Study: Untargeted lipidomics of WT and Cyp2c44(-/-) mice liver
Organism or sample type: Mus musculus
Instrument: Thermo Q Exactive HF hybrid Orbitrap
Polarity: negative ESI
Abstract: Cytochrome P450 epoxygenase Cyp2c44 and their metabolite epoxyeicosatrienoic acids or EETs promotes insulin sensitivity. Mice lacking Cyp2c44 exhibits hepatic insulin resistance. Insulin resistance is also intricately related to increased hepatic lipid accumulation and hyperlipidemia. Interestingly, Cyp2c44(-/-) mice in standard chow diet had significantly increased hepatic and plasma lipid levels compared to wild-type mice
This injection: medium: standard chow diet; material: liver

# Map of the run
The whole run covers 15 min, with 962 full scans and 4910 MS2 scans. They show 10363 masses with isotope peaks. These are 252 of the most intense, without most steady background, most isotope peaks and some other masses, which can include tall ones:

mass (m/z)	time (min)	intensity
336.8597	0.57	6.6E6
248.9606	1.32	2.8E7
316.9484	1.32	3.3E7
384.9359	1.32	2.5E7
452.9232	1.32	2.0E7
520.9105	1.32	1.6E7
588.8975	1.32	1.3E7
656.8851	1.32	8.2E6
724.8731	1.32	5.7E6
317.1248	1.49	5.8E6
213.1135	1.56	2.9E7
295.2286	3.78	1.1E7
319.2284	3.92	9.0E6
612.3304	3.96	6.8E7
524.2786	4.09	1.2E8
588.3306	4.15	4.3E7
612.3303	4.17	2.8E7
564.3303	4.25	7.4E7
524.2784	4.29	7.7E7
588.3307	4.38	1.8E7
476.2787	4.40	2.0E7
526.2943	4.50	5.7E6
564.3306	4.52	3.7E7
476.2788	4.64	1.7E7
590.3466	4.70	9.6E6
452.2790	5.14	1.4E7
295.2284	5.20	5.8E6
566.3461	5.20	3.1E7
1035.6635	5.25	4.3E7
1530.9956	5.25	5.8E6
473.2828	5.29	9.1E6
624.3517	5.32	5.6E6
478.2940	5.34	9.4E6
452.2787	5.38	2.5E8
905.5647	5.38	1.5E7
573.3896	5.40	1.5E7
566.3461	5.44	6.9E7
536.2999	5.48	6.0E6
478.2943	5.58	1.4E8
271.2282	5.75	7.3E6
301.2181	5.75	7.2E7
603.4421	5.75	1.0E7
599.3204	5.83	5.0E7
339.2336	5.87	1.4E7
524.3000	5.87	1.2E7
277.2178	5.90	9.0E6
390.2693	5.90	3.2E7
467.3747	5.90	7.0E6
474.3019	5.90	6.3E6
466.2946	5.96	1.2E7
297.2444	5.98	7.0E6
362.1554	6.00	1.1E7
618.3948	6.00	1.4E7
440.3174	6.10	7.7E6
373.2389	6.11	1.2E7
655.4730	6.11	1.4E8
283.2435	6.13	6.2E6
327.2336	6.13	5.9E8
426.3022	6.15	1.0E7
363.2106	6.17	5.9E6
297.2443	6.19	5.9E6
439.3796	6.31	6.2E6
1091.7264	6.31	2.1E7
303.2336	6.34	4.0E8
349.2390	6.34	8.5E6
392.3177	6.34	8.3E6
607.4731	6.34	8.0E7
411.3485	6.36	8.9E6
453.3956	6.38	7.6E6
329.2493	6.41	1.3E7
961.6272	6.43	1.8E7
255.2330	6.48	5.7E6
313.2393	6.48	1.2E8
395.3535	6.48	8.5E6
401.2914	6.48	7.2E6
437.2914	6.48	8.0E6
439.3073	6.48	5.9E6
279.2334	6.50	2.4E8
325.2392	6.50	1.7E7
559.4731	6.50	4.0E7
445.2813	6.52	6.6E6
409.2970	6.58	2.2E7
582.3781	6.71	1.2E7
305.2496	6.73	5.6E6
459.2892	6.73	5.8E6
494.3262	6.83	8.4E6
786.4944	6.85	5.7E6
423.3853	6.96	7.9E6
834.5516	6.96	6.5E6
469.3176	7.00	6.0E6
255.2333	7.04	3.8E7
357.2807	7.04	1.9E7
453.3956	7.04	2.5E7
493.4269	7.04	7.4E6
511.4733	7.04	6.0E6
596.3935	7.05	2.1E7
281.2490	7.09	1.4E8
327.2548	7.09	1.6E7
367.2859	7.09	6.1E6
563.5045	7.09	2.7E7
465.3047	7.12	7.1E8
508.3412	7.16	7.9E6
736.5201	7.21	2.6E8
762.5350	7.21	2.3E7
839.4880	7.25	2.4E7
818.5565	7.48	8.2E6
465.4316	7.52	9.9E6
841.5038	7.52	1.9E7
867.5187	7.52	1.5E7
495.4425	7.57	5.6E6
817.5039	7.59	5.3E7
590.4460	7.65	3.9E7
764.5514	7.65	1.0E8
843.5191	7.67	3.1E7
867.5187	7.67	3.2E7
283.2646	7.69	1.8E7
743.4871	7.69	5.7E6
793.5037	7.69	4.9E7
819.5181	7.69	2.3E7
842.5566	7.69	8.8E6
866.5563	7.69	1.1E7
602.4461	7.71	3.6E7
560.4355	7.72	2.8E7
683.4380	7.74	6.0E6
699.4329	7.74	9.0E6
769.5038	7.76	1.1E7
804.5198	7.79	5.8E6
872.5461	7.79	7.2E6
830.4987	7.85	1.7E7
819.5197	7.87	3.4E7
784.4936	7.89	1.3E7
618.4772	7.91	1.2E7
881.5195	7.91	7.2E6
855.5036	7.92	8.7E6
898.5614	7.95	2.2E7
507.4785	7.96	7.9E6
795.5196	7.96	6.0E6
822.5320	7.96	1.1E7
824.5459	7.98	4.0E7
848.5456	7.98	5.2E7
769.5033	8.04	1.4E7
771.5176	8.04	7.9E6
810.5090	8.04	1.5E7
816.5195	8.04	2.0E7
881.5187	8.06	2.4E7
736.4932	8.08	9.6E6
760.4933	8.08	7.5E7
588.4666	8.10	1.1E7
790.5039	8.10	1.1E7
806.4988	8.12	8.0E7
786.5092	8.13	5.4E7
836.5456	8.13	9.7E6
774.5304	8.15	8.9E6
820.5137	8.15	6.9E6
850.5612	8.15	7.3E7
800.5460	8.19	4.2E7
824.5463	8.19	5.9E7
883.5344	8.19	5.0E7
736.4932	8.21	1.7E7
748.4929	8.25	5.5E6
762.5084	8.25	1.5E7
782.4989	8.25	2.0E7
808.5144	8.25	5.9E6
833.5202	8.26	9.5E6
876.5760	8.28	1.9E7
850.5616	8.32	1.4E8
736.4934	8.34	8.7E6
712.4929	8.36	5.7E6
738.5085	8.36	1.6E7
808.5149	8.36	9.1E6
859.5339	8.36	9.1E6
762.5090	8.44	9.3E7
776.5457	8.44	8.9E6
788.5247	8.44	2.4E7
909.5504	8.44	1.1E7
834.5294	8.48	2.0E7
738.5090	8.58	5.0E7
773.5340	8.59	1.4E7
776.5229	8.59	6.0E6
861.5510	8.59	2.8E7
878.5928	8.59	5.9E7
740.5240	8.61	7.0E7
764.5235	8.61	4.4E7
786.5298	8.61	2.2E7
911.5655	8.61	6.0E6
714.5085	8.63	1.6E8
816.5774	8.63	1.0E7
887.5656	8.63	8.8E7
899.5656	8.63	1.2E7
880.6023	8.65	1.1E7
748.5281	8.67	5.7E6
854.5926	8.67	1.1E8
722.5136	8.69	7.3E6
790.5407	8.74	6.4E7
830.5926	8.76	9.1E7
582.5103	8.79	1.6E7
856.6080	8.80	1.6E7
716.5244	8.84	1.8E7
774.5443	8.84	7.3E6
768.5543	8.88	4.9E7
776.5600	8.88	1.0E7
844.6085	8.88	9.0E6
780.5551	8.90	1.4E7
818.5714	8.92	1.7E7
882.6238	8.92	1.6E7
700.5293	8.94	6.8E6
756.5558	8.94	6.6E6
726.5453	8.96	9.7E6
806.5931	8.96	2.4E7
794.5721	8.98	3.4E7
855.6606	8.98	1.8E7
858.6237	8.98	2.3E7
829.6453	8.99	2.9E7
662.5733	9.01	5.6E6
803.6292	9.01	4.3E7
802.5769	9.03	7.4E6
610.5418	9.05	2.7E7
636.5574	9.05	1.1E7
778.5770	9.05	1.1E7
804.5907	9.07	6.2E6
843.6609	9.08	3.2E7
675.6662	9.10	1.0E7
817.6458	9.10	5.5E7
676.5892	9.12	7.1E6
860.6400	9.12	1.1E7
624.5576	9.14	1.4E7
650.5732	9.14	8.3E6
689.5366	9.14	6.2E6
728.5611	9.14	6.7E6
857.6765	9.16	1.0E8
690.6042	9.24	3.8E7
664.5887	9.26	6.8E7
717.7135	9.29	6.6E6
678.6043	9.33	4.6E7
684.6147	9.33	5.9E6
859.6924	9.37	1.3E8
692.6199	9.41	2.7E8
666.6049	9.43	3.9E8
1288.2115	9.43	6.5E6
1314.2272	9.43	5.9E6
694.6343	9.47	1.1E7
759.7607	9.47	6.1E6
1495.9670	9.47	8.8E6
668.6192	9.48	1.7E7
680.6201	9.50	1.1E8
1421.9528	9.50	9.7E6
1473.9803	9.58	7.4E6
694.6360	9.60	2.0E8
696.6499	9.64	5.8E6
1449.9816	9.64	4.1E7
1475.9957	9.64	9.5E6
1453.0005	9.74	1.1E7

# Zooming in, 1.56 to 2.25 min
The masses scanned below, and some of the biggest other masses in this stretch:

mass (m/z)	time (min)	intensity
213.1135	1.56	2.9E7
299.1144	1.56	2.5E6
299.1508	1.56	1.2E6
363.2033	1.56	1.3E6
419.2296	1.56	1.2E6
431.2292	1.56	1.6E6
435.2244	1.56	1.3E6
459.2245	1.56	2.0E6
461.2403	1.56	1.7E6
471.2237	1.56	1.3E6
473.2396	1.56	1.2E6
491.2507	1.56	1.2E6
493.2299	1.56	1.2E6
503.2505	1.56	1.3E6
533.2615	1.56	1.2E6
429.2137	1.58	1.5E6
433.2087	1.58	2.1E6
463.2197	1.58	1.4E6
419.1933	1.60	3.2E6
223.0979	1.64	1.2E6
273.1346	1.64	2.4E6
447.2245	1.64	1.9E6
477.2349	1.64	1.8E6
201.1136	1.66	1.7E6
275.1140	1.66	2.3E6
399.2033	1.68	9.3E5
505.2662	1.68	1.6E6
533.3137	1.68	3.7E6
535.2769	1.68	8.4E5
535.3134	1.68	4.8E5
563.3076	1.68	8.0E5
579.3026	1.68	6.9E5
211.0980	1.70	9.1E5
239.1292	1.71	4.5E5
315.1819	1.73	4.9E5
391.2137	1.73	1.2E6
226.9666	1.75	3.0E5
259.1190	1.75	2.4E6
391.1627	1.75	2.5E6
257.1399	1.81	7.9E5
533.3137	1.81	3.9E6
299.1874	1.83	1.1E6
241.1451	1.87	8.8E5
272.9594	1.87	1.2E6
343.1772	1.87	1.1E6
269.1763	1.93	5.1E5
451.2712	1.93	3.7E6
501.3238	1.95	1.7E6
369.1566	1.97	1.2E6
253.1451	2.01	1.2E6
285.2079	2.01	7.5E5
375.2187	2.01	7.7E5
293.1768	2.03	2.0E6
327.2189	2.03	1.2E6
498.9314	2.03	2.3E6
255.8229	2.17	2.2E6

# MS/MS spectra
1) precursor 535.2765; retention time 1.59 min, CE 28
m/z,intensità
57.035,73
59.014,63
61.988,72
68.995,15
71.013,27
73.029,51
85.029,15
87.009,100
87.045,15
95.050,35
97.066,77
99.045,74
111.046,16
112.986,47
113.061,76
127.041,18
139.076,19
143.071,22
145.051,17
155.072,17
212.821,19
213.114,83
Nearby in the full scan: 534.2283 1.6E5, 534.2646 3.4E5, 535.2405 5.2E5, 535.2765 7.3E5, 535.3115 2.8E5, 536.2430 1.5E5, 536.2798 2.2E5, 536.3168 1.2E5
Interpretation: The ion is C25H43O12-.
Peak assignments:
m/z 57.035 C3H5O-
m/z 59.014 C2H3O2-
m/z 71.013 C3H3O2-
m/z 73.029 C3H5O2-
m/z 85.029 C4H5O2-
m/z 87.009 C3H3O3-
m/z 87.045 C4H7O2-
m/z 95.050 C6H7O-
m/z 97.066 C6H9O-
m/z 99.045 C5H7O2-
m/z 111.046 C6H7O2-
m/z 113.061 C6H9O2-
m/z 127.041 C6H7O3-
m/z 139.076 C8H11O2-
m/z 143.071 C7H11O3-
m/z 145.051 C6H9O4-
m/z 155.072 C8H11O3-
m/z 213.114 C11H17O4-

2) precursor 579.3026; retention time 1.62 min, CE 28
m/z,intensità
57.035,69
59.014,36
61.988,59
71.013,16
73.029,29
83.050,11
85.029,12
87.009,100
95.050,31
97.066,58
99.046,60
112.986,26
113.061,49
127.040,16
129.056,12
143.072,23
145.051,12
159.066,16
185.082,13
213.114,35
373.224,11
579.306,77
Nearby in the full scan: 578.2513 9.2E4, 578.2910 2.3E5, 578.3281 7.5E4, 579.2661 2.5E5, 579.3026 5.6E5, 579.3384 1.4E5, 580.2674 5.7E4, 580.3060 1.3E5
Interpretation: Tentative composition C27H47O13-.
Peak assignments:
m/z 57.035 C3H5O-
m/z 59.014 C2H3O2-
m/z 73.029 C3H5O2-
m/z 83.050 C5H7O-
m/z 85.029 C4H5O2-
m/z 87.009 C3H3O3-
m/z 95.050 C6H7O-
m/z 97.066 C6H9O-
m/z 99.046 C5H7O2-
m/z 113.061 C6H9O2-
m/z 127.040 C6H7O3-
m/z 129.056 C6H9O3-
m/z 143.072 C7H11O3-
m/z 145.051 C6H9O4-
m/z 159.066 C7H11O4-
m/z 185.082 C9H13O4-
m/z 213.114 C11H17O4-
m/z 373.224 C19H33O7-
m/z 579.306 C27H47O13- (precursor)

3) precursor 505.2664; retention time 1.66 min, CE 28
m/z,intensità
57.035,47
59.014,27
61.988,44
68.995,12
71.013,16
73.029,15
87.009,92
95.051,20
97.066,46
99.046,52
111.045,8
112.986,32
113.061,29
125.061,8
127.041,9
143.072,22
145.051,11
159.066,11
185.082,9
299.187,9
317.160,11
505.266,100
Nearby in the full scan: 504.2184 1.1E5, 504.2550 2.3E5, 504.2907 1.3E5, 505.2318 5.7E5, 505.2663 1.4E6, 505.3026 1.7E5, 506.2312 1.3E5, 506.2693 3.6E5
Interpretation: Tentative composition C24H41O11-.
Peak assignments:
m/z 57.035 C3H5O-
m/z 59.014 C2H3O2-
m/z 71.013 C3H3O2-
m/z 73.029 C3H5O2-
m/z 87.009 C3H3O3-
m/z 95.051 C6H7O-
m/z 97.066 C6H9O-
m/z 99.046 C5H7O2-
m/z 111.045 C6H7O2-
m/z 113.061 C6H9O2-
m/z 125.061 C7H9O2-
m/z 127.041 C6H7O3-
m/z 143.072 C7H11O3-
m/z 145.051 C6H9O4-
m/z 159.066 C7H11O4-
m/z 185.082 C9H13O4-
m/z 299.187 C16H27O5-
m/z 317.160 C15H25O7-
m/z 505.266 C24H41O11- (precursor)

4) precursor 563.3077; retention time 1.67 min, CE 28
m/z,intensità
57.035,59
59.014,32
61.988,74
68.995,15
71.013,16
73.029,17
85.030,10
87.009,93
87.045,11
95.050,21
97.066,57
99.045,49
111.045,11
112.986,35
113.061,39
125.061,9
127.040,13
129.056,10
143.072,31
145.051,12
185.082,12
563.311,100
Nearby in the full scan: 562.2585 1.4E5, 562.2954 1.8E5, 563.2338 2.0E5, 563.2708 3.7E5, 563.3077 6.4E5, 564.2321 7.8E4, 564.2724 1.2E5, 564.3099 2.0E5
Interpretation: By mass alone: 145.051 C6H9O4-, 143.072 C7H11O3-, 129.056 C6H9O3-, 127.040 C6H7O3-, 125.061 C7H9O2-, 113.061 C6H9O2-, 111.045 C6H7O2-, 99.045 C5H7O2-, 97.066 C6H9O-, 95.050 C6H7O-, 87.045 C4H7O2-, 87.009 C3H3O3-, 85.030 C4H5O2-, 73.029 C3H5O2-, 59.014 C2H3O2-, 57.035 C3H5O-. The spectrum may be mixed.

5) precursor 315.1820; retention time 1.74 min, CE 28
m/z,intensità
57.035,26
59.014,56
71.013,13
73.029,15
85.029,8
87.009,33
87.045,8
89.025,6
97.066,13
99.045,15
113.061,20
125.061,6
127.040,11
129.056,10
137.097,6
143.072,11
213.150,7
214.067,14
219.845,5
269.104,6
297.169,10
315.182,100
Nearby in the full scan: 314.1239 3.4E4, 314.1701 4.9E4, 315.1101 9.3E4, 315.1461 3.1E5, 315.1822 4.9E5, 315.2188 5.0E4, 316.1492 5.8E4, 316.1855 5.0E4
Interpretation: The ion is C16H27O6-.
Peak assignments:
m/z 57.035 C3H5O-
m/z 59.014 C2H3O2-
m/z 73.029 C3H5O2-
m/z 85.029 C4H5O2-
m/z 87.009 C3H3O3-
m/z 87.045 C4H7O2-
m/z 89.025 C3H5O3-
m/z 97.066 C6H9O-
m/z 99.045 C5H7O2-
m/z 113.061 C6H9O2-
m/z 125.061 C7H9O2-
m/z 127.040 C6H7O3-
m/z 129.056 C6H9O3-
m/z 137.097 C9H13O-
m/z 143.072 C7H11O3-
m/z 213.150 C12H21O3-
m/z 315.182 C16H27O6- (precursor)

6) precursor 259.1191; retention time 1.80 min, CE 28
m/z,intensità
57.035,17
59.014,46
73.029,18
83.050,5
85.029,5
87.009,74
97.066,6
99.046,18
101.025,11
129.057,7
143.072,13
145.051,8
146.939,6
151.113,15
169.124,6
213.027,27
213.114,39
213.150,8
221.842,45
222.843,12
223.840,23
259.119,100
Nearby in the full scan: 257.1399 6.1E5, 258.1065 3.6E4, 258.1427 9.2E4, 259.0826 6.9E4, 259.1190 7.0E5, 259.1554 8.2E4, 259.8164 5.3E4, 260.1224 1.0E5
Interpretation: The ion is C12H19O6-.
Peak assignments:
m/z 57.035 C3H5O-
m/z 59.014 C2H3O2-
m/z 73.029 C3H5O2-
m/z 83.050 C5H7O-
m/z 85.029 C4H5O2-
m/z 87.009 C3H3O3-
m/z 97.066 C6H9O-
m/z 99.046 C5H7O2-
m/z 101.025 C4H5O3-
m/z 129.057 C6H9O3-
m/z 143.072 C7H11O3-
m/z 145.051 C6H9O4-
m/z 151.113 C10H15O-
m/z 169.124 C10H17O2- (loss of C2H2O4)
m/z 213.114 C11H17O4- (loss of CH2O2)
m/z 259.119 C12H19O6- (precursor)

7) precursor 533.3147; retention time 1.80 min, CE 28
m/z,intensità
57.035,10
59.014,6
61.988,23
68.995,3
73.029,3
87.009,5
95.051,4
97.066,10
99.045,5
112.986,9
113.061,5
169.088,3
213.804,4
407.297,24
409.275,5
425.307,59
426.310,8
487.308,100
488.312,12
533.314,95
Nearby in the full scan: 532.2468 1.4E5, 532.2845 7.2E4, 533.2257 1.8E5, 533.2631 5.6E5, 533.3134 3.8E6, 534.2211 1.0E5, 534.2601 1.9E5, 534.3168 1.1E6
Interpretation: Precursor loses CH2O2 to 487.308. By mass alone: 113.061 C6H9O2-, 97.066 C6H9O-, 87.009 C3H3O3-, 59.014 C2H3O2-, 57.035 C3H5O-.

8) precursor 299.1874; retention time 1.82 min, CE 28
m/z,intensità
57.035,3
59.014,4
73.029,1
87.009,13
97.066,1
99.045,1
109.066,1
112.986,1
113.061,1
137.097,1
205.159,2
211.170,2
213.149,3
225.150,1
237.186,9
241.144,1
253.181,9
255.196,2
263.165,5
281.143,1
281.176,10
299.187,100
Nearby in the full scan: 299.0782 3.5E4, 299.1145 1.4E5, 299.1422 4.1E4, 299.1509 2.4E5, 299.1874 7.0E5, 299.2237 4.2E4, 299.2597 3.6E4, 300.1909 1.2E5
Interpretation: The ion is C16H27O5-.
Peak assignments:
m/z 57.035 C3H5O-
m/z 59.014 C2H3O2-
m/z 73.029 C3H5O2-
m/z 87.009 C3H3O3-
m/z 97.066 C6H9O-
m/z 99.045 C5H7O2-
m/z 109.066 C7H9O-
m/z 113.061 C6H9O2-
m/z 137.097 C9H13O-
m/z 205.159 C14H21O- (loss of C2H6O4)
m/z 213.149 C12H21O3- (loss of C4H6O2)
m/z 225.150 C13H21O3- (loss of C3H6O2)
m/z 237.186 C15H25O2- (loss of CH2O3)
m/z 253.181 C15H25O3- (loss of CH2O2)
m/z 255.196 C15H27O3- (loss of CO2)
m/z 263.165 C16H23O3- (loss of 2 H2O)
m/z 281.176 C16H25O4- (loss of H2O)
m/z 299.187 C16H27O5- (precursor)

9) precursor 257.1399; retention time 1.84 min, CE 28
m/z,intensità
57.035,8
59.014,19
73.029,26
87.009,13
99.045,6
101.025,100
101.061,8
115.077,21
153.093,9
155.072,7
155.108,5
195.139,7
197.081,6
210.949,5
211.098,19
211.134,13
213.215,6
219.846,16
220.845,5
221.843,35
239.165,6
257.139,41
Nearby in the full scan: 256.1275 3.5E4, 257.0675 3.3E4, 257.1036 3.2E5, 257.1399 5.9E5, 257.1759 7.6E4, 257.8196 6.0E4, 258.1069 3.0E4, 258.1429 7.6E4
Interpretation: The ion is C13H21O5-.
Peak assignments:
m/z 57.035 C3H5O-
m/z 59.014 C2H3O2-
m/z 73.029 C3H5O2-
m/z 87.009 C3H3O3-
m/z 99.045 C5H7O2-
m/z 101.025 C4H5O3-
m/z 101.061 C5H9O2-
m/z 115.077 C6H11O2-
m/z 153.093 C9H13O2-
m/z 155.072 C8H11O3-
m/z 155.108 C9H15O2-
m/z 195.139 C12H19O2- (loss of CH2O3)
m/z 211.098 C11H15O4- (loss of C2H6O)
m/z 211.134 C12H19O3- (loss of CH2O2)
m/z 257.139 C13H21O5- (precursor)

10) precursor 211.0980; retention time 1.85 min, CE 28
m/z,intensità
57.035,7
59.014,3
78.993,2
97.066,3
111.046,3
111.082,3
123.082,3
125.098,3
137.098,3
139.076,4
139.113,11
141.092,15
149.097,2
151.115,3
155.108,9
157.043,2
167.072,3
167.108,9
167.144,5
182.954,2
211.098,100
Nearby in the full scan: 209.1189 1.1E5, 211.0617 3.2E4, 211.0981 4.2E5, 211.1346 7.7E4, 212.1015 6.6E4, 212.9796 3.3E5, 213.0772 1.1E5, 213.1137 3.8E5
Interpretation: Ion C11H15O4-, likely [M-H]- of C11H16O4; structure open.
Peak assignments:
m/z 57.035 C3H5O-
m/z 59.014 C2H3O2-
m/z 97.066 C6H9O-
m/z 111.046 C6H7O2-
m/z 111.082 C7H11O-
m/z 123.082 C8H11O- (loss of C3H4O3)
m/z 125.098 C8H13O- (loss of C3H2O3)
m/z 137.098 C9H13O- (loss of C2H2O3)
m/z 139.076 C8H11O2- (loss of C3H4O2)
m/z 139.113 C9H15O- (loss of C2O3)
m/z 141.092 C8H13O2- (loss of C3H2O2)
m/z 149.097 C10H13O- (loss of CH2O3)
m/z 155.108 C9H15O2- (loss of C2O2)
m/z 167.072 C9H11O3- (loss of C2H4O)
m/z 167.108 C10H15O2- (loss of CO2)
m/z 211.098 C11H15O4- (precursor)

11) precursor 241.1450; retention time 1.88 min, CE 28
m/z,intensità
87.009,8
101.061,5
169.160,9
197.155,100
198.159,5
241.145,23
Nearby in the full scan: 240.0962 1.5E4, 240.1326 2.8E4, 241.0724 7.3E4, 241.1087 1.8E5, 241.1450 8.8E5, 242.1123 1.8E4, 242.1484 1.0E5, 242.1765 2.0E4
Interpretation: Ion C13H21O4-, likely [M-H]- of C13H22O4; structure open.
Peak assignments:
m/z 87.009 C3H3O3-
m/z 101.061 C5H9O2-
m/z 169.160 C11H21O- (loss of C2O3)
m/z 197.155 C12H21O2- (loss of CO2)
m/z 241.145 C13H21O4- (precursor)

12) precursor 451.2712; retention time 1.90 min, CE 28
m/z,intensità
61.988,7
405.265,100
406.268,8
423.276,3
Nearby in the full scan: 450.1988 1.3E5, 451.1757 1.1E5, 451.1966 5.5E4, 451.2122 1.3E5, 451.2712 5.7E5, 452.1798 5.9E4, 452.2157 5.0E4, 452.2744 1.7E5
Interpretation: The ion is C25H39O7-. Class: Steroids and steroid derivatives.
Peak assignments:
m/z 405.265 C24H37O5- (loss of CH2O2)

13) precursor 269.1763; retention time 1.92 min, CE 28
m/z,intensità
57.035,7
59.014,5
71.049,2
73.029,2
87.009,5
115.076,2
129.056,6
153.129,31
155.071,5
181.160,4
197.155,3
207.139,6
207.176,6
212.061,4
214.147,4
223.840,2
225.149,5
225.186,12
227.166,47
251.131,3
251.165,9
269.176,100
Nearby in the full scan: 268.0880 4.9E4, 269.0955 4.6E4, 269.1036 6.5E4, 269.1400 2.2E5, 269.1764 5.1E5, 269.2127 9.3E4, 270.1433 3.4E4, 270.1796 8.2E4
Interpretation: The ion is C15H25O4-. Class: Carboxylic acids and derivatives.
Peak assignments:
m/z 57.035 C3H5O-
m/z 59.014 C2H3O2-
m/z 71.049 C4H7O-
m/z 73.029 C3H5O2-
m/z 87.009 C3H3O3-
m/z 115.076 C6H11O2-
m/z 129.056 C6H9O3-
m/z 153.129 C10H17O-
m/z 155.071 C8H11O3-
m/z 181.160 C12H21O- (loss of C3H4O3)
m/z 197.155 C12H21O2- (loss of C3H4O2)
m/z 207.139 C13H19O2- (loss of C2H6O2)
m/z 207.176 C14H23O- (loss of CH2O3)
m/z 225.149 C13H21O3- (loss of C2H4O)
m/z 225.186 C14H25O2- (loss of CO2)
m/z 227.166 C13H23O3- (loss of C2H2O)
m/z 251.165 C15H23O3- (loss of H2O)
m/z 269.176 C15H25O4- (precursor)

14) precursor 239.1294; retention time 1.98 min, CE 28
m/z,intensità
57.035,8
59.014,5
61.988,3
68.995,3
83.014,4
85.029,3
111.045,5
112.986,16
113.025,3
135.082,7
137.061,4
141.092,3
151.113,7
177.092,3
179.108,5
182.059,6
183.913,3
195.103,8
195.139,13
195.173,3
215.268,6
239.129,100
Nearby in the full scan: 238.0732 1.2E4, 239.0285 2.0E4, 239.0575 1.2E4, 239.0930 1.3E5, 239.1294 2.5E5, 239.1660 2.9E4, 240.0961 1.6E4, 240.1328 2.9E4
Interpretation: The ion is C13H19O4-. This ion alone may not settle the call.
Peak assignments:
m/z 57.035 C3H5O-
m/z 59.014 C2H3O2-
m/z 83.014 C4H3O2-
m/z 85.029 C4H5O2-
m/z 111.045 C6H7O2-
m/z 113.025 C5H5O3-
m/z 135.082 C9H11O-
m/z 137.061 C8H9O2-
m/z 141.092 C8H13O2- (loss of C5H6O2)
m/z 151.113 C10H15O- (loss of C3H4O3)
m/z 177.092 C11H13O2- (loss of C2H6O2)
m/z 179.108 C11H15O2- (loss of C2H4O2)
m/z 182.059 C9H10O4-•
m/z 195.103 C11H15O3- (loss of C2H4O)
m/z 195.139 C12H19O2- (loss of CO2)
m/z 239.129 C13H19O4- (precursor)

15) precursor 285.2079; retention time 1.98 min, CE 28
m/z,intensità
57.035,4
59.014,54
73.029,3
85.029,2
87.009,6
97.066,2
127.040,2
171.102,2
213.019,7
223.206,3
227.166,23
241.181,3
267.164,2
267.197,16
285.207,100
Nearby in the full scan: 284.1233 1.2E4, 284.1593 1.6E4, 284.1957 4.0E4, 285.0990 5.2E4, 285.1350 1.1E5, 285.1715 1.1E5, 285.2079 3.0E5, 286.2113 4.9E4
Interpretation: The ion is C16H29O4-.
Peak assignments:
m/z 57.035 C3H5O-
m/z 59.014 C2H3O2-
m/z 73.029 C3H5O2-
m/z 85.029 C4H5O2-
m/z 87.009 C3H3O3-
m/z 171.102 C9H15O3-
m/z 227.166 C13H23O3- (loss of C3H6O)
m/z 241.181 C14H25O3- (loss of C2H4O)
m/z 267.197 C16H27O3- (loss of H2O)
m/z 285.207 C16H29O4- (precursor)

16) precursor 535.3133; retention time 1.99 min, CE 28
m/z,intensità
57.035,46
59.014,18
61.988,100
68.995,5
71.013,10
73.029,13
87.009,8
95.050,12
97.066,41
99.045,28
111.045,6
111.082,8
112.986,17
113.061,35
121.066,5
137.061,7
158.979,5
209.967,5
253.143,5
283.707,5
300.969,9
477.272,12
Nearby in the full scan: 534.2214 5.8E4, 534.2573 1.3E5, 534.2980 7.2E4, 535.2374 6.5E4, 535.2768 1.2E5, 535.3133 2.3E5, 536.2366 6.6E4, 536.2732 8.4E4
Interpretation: Tentative composition C26H47O11-.
Peak assignments:
m/z 57.035 C3H5O-
m/z 59.014 C2H3O2-
m/z 71.013 C3H3O2-
m/z 73.029 C3H5O2-
m/z 87.009 C3H3O3-
m/z 95.050 C6H7O-
m/z 97.066 C6H9O-
m/z 99.045 C5H7O2-
m/z 111.045 C6H7O2-
m/z 111.082 C7H11O-
m/z 113.061 C6H9O2-
m/z 121.066 C8H9O-
m/z 137.061 C8H9O2-
m/z 477.272 C23H41O10- (loss of C3H6O)

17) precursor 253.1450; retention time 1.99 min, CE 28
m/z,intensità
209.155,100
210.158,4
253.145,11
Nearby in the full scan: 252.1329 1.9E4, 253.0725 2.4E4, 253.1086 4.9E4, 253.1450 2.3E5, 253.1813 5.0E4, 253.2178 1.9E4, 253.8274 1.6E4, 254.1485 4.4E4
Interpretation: Ion C14H21O4-, likely [M-H]- of C14H22O4; structure open.
Possible structures for C14H22O4 [M-H]- (probability):
6-methyl-2-(4-methylpent-3-enyl)hept-2-enedioic acid, CC(C)=CCCC(=CCCC(C)C(=O)O)C(=O)O 0.09
CC(=CCCC(C)C(=O)O)CCC=C(C)C(=O)O (in silico) 0.09
2,4,7,9-tetramethyldeca-2,8-dienedioic acid, CC(=CC(C)CCC(C)C=C(C)C(=O)O)C(=O)O 0.04
something else 0.78
Peak assignments:
m/z 209.155 C13H21O2- (loss of CO2)
m/z 253.145 C14H21O4- (precursor)

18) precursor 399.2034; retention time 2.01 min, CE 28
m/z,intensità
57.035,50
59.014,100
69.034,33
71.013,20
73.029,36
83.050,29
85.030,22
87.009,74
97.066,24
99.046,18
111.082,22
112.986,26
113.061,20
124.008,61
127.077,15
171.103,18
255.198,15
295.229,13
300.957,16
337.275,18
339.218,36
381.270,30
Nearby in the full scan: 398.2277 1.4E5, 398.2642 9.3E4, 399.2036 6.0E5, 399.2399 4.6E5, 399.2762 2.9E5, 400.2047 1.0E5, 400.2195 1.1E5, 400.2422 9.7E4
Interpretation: By mass alone: 171.103 C9H15O3-, 127.077 C7H11O2-, 113.061 C6H9O2-, 111.082 C7H11O-, 99.046 C5H7O2-, 97.066 C6H9O-, 87.009 C3H3O3-, 85.030 C4H5O2-, 83.050 C5H7O-, 59.014 C2H3O2-, 57.035 C3H5O-. The spectrum may be mixed.

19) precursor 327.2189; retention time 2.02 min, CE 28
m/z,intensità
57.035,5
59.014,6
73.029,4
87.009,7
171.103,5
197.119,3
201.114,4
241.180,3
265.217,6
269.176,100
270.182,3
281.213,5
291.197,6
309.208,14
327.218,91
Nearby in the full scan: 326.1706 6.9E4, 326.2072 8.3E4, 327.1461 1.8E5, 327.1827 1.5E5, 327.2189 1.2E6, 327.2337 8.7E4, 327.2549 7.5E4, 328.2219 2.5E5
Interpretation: Tentative composition C18H31O5-.
Peak assignments:
m/z 57.035 C3H5O-
m/z 59.014 C2H3O2-
m/z 87.009 C3H3O3-
m/z 171.103 C9H15O3-
m/z 265.217 C17H29O2- (loss of CH2O3)
m/z 269.176 C15H25O4- (loss of C3H6O)
m/z 281.213 C17H29O3- (loss of CH2O2)
m/z 291.197 C18H27O3- (loss of 2 H2O)
m/z 309.208 C18H29O4- (loss of H2O)
m/z 327.218 C18H31O5- (precursor)

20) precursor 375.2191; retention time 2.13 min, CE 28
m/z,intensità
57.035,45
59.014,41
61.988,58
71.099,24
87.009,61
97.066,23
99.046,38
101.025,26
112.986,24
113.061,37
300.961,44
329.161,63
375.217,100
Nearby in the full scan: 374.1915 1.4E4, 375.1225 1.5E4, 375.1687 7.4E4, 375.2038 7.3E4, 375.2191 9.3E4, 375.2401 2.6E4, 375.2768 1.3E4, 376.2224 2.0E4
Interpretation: Tentative composition C22H31O5-. This scan alone may not settle the call. The spectrum may be mixed.
Peak assignments:
m/z 57.035 C3H5O-
m/z 59.014 C2H3O2-
m/z 87.009 C3H3O3-
m/z 97.066 C6H9O-
m/z 99.046 C5H7O2-
m/z 101.025 C4H5O3-
m/z 113.061 C6H9O2-
m/z 375.217 C22H31O5- (precursor)

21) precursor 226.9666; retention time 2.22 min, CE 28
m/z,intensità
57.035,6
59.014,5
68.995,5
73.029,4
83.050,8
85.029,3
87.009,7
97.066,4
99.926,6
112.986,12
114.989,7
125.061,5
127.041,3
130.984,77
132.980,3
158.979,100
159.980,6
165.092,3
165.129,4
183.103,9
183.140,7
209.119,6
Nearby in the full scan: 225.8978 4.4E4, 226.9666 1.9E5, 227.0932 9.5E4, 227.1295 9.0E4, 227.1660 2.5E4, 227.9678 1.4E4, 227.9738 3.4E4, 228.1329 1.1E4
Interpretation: Not annotated. The spectrum may be mixed.

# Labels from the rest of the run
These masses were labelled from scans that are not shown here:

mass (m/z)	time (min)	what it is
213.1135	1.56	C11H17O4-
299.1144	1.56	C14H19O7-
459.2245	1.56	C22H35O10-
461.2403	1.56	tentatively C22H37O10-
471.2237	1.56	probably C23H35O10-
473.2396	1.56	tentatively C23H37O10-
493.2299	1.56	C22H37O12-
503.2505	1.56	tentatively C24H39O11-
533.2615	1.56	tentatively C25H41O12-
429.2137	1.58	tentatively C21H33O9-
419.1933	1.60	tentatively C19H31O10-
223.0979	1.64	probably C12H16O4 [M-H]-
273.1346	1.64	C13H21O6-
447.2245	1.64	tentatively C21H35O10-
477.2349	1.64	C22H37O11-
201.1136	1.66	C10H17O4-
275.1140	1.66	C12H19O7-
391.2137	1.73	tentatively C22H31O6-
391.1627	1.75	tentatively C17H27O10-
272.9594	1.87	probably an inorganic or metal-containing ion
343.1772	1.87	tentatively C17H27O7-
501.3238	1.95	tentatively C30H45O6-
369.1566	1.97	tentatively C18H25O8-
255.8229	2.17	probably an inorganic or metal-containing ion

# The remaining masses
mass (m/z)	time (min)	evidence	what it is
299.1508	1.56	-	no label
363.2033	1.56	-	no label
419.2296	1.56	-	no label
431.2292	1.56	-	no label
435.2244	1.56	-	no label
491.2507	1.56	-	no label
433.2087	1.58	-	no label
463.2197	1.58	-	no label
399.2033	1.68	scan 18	no label
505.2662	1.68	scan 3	tentatively C24H41O11-
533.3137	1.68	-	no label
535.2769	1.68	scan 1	C25H43O12-
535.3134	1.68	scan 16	tentatively C26H47O11-
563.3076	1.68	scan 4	no label
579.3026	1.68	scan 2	tentatively C27H47O13-
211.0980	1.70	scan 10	probably C11H16O4 [M-H]-
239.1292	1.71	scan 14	probably C13H19O4-
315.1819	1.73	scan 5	C16H27O6-
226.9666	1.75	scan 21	no label
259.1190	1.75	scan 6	C12H19O6-
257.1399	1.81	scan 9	C13H21O5-
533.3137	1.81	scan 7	no label
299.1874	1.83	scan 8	C16H27O5-
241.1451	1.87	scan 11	probably C13H22O4 [M-H]-
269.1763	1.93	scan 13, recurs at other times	C15H25O4- (perhaps background, or a peak's tail)
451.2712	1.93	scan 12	C25H39O7-
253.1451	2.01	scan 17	probably C14H22O4 [M-H]-
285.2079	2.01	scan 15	C16H29O4-
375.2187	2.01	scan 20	tentatively C22H31O5- (the spectrum may be mixed)
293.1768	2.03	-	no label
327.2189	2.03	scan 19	tentatively C18H31O5-
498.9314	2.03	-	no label